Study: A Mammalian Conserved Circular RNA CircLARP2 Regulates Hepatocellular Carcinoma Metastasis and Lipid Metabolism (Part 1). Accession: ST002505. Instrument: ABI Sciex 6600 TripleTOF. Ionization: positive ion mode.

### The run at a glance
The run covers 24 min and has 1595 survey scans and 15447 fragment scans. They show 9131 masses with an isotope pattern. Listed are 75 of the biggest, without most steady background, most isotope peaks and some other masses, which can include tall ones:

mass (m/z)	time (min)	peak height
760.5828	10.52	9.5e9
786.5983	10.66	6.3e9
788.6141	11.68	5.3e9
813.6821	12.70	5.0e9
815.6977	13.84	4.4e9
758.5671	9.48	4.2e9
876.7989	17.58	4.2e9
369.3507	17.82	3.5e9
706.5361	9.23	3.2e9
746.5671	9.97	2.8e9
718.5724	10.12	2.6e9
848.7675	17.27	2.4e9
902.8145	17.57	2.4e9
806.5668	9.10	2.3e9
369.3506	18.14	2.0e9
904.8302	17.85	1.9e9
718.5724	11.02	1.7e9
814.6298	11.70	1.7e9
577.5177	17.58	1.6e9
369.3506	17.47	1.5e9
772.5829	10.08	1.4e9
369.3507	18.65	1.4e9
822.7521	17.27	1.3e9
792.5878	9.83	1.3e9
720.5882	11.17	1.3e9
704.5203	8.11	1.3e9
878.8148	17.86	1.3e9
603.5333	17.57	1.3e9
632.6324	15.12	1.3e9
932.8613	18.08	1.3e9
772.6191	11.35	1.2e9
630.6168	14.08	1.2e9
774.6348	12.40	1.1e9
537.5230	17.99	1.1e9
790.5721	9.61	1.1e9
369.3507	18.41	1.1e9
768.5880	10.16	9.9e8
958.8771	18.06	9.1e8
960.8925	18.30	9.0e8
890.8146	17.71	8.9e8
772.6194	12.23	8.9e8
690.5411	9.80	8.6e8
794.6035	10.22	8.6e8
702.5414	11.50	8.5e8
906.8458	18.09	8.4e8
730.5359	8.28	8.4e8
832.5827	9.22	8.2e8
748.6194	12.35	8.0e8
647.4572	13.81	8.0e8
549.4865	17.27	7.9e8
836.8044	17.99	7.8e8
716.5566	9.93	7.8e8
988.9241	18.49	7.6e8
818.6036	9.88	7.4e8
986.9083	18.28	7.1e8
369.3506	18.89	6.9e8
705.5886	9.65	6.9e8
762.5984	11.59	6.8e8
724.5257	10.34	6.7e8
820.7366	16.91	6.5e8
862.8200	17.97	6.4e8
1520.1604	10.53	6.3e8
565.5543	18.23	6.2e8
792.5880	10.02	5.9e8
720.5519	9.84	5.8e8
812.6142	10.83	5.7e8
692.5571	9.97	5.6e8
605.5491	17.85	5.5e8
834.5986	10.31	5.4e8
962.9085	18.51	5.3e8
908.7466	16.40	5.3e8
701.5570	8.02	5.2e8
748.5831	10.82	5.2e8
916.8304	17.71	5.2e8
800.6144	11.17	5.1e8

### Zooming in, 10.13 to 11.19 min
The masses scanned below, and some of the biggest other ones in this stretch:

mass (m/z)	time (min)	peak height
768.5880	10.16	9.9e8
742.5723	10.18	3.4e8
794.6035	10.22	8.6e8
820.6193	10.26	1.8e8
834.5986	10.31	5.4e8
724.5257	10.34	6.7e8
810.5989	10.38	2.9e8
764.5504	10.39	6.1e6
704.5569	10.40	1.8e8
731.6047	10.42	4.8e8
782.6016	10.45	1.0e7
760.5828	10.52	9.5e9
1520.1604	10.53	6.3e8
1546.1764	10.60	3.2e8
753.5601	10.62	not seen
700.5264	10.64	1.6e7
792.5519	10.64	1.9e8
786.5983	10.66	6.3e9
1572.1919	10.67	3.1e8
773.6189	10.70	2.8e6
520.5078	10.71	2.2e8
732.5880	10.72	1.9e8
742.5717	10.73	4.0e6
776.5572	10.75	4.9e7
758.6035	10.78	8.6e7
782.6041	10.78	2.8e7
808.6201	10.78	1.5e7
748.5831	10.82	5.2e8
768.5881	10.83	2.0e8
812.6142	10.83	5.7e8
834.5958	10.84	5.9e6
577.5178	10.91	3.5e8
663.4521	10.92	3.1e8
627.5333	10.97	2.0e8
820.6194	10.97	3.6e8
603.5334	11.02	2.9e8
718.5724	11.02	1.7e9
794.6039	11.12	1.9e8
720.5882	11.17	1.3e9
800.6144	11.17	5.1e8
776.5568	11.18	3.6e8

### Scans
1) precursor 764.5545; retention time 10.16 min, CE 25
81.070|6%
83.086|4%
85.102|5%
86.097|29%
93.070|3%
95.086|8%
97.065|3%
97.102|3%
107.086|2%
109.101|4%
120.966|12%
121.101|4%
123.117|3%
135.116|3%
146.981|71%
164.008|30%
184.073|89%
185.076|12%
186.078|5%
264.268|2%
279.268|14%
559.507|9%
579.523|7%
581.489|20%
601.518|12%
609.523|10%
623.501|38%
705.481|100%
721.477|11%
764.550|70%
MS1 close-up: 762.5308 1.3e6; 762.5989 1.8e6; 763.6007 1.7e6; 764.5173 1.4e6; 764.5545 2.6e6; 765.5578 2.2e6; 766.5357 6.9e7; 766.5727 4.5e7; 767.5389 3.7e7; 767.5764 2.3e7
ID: Mass differences fit C3H9N to 705.481. Small ions: 95.086 C7H11+, 86.097 C5H12N+, 85.102 C6H13+, 81.070 C6H9+.

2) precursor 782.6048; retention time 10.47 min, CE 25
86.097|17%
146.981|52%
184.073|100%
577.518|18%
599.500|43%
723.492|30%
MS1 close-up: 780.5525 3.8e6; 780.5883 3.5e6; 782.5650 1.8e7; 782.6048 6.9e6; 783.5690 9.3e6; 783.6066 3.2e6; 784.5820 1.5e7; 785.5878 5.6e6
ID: Tentative composition C45H85NO7P+. This spectrum alone may not be enough to confirm it. (p = 0.67) The spectrum may be mixed.
Peak assignments: 86.097 C5H12N+ | 184.073 C5H15NO4P+ | 577.518 C37H69O4+

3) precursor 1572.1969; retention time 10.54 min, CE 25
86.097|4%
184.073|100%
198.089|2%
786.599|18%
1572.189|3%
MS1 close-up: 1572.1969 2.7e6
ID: Probably PC 36:2, C44H84NO8P, as [2M+H]+. This ion alone may not settle the call. (p = 0.75).
Peak assignments: 184.073 C5H15NO4P+ | 1572.189 precursor

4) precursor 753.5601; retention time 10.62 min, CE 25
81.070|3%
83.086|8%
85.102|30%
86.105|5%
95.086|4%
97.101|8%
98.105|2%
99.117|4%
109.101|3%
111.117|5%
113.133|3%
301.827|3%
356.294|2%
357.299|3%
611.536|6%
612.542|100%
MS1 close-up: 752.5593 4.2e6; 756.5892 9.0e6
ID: Ion formula C43H79NO7P+; adduct and structure open. (p = 0.93) Class: Glycerophospholipids. What was isolated is the M+1 isotope of that ion.

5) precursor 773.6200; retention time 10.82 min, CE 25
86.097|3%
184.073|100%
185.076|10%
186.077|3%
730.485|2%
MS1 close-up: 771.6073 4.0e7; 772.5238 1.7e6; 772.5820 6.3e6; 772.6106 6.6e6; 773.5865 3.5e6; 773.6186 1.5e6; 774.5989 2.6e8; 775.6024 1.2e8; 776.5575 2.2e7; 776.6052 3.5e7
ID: Probably PC O-36:2, C44H86NO7P, as [M+H]+. What was isolated is the M+1 isotope of that ion. (p = 0.79) The spectrum may be mixed.

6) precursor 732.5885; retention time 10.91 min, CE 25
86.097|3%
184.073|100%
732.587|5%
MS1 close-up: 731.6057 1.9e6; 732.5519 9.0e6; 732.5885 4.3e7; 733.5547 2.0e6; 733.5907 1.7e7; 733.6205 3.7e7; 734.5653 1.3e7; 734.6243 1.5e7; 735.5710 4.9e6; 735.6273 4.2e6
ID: Ion C41H83NO7P+, likely [M+H]+ of C41H82NO7P; structure open. (p = 0.99). Class: Glycerophospholipids.
Peak assignments: 184.073 C5H15NO4P+ | 732.587 precursor

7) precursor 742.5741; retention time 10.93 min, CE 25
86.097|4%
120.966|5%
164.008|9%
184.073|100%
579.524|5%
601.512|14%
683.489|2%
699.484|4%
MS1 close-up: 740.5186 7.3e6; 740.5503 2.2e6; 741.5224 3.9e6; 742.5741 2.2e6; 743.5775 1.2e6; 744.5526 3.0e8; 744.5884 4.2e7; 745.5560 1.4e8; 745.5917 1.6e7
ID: [M+H]+ of PC O-34:3, C42H80NO7P (rule-based lipid annotation).
Peak assignments: 86.097 C5H12N+ | 184.073 C5H15NO4P+

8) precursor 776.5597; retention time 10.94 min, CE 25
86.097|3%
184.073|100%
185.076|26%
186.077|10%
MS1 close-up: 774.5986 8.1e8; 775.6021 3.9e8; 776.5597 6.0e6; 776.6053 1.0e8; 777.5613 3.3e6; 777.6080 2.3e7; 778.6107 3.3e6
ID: Ion formula C45H79NO7P+; adduct and structure open. (p = 0.95). Class: Glycerophospholipids.
Peak assignments: 184.073 C5H15NO4P+

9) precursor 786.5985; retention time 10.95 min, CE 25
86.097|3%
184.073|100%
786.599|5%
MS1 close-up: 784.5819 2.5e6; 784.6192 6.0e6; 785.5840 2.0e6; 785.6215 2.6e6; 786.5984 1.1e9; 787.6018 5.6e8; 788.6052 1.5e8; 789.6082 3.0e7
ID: This mass peaks at the same time as that of scan 3, and the two masses fit one molecule, C44H84NO8P, as [2M+H]+ there and [M+H]+ here. So this ion is probably C44H85NO8P+.
Peak assignments: 184.073 C5H15NO4P+ | 786.599 precursor

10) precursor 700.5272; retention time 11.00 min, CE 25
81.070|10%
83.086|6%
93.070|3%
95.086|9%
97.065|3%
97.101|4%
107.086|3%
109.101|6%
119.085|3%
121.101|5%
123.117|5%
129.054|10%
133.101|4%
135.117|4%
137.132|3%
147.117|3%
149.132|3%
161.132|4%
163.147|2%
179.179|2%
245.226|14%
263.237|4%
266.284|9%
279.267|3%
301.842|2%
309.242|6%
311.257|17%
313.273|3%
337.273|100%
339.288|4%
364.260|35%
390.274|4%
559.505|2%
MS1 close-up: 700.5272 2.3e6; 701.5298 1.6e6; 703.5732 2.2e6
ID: Level 3: C39H74NO7P | [M+H]+ | PE O-34:3 or isomer. (ether phosphatidylethanolamine).
Peak assignments: 93.070 C7H9+ | 95.086 C7H11+ | 97.101 C7H13+ | 107.086 C8H11+ | 109.101 C8H13+ | 119.085 C9H11+ | 121.101 C9H13+ | 123.117 C9H15+ | 133.101 C10H13+ | 135.117 C10H15+ | 137.132 C10H17+ | 147.117 C11H15+ | 149.132 C11H17+ | 161.132 C12H17+ | 163.147 C12H19+ | 245.226 C18H29+ | 263.237 C18H31O+ | 266.284 C18H36N+ | 313.273 C19H37O3+ | 337.273 C21H37O3+ | 364.260 C18H39NO4P+

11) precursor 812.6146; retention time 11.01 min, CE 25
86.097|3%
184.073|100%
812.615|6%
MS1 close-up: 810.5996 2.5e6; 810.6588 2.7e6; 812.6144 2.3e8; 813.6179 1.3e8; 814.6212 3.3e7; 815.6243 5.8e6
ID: [M+H]+ of PC 38:3, C46H86NO8P. (p = 0.96).
Peak assignments: 184.073 C5H15NO4P+ | 812.615 precursor

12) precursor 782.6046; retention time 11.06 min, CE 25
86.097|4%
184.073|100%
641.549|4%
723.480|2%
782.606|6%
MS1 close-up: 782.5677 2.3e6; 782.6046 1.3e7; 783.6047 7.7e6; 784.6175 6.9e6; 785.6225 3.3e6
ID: Ion formula C45H85NO7P+; adduct and structure open. (p = 0.98). Class: Glycerophospholipids.
Peak assignments: 86.097 C5H12N+ | 184.073 C5H15NO4P+ | 782.606 precursor

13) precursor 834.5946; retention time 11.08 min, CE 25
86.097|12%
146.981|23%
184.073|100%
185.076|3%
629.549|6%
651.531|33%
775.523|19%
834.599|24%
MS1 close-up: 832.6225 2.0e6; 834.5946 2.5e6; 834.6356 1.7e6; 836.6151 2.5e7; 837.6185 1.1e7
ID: Tentative composition C46H86NNaO8P+. This ion alone may not settle the call. (p = 0.84).
Peak assignments: 86.097 C5H12N+ | 146.981 C2H5NaO4P+ | 775.523 C43H77NaO8P+ (loss of C3H9N) | 834.599 precursor

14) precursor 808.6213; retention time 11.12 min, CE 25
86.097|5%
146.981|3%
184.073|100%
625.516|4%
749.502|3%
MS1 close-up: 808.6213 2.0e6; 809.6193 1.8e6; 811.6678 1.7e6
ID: Tentative composition C47H87NO7P+.
Peak assignments: 86.097 C5H12N+ | 184.073 C5H15NO4P+

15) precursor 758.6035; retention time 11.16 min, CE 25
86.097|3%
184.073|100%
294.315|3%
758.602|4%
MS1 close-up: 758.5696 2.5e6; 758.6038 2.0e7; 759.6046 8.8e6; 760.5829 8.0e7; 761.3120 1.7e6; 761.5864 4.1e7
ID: Ion C43H85NO7P+, likely [M+H]+ of C43H84NO7P; structure open. (p = 0.87). Class: Glycerophospholipids.
Peak assignments: 184.073 C5H15NO4P+ | 758.602 precursor

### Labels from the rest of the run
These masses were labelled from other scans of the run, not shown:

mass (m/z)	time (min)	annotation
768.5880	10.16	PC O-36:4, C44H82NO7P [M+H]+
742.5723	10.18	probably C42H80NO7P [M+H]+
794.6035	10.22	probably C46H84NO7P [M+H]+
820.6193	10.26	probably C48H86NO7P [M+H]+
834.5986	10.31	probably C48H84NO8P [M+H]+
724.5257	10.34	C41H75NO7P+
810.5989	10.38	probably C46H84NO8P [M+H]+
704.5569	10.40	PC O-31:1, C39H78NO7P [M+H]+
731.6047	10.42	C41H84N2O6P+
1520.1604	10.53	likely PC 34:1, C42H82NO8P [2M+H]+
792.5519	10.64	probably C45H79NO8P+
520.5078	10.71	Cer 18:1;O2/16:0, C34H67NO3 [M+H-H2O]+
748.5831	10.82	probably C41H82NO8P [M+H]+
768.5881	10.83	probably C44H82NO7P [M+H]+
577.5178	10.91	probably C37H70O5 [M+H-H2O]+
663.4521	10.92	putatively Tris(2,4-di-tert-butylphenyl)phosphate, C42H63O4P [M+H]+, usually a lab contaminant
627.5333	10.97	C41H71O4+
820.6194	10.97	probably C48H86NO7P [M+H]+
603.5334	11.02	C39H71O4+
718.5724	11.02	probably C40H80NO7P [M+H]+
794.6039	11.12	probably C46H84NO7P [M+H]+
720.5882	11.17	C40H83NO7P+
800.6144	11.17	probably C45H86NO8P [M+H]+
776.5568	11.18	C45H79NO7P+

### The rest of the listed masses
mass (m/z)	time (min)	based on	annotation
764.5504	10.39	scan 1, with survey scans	probably an isotope peak of 762.5421
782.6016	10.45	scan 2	tentatively C45H85NO7P+ (the spectrum may be mixed)
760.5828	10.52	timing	probably [M+H]+ of the molecule that gives 1520.1604 (likely PC 34:1)
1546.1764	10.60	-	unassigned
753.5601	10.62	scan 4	perhaps an isotope peak of C43H79NO7P+ (not in the survey scan, so doubtful)
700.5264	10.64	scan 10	tentatively PE O-34:3 or an isomer, C39H74NO7P [M+H]+
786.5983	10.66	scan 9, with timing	probably [M+H]+ of the molecule that gives 1572.1919 (likely PC 36:2)
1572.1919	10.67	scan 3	likely PC 36:2, C44H84NO8P [2M+H]+
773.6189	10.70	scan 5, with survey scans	probably an isotope peak of 770.6031
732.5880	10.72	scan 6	probably C41H82NO7P [M+H]+
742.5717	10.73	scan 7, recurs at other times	PC O-34:3, C42H80NO7P [M+H]+ (perhaps background, or a peak's tail)
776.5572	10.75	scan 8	C45H79NO7P+
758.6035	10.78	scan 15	probably C43H84NO7P [M+H]+
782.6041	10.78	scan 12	C45H85NO7P+
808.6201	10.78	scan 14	tentatively C47H87NO7P+
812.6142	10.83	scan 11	PC 38:3, C46H86NO8P [M+H]+
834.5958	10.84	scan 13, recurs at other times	tentatively C46H86NNaO8P+ (perhaps background, or a peak's tail)

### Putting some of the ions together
- At 10.53 min, 2 masses probably come from one molecule, likely PC 34:1 (C42H82NO8P): 1520.1604 [2M+H]+ and 760.5828 [M+H]+.
- At 10.67 min, 2 masses probably come from one molecule, likely PC 36:2 (C44H84NO8P): 1572.1919 [2M+H]+ and 786.5983 [M+H]+.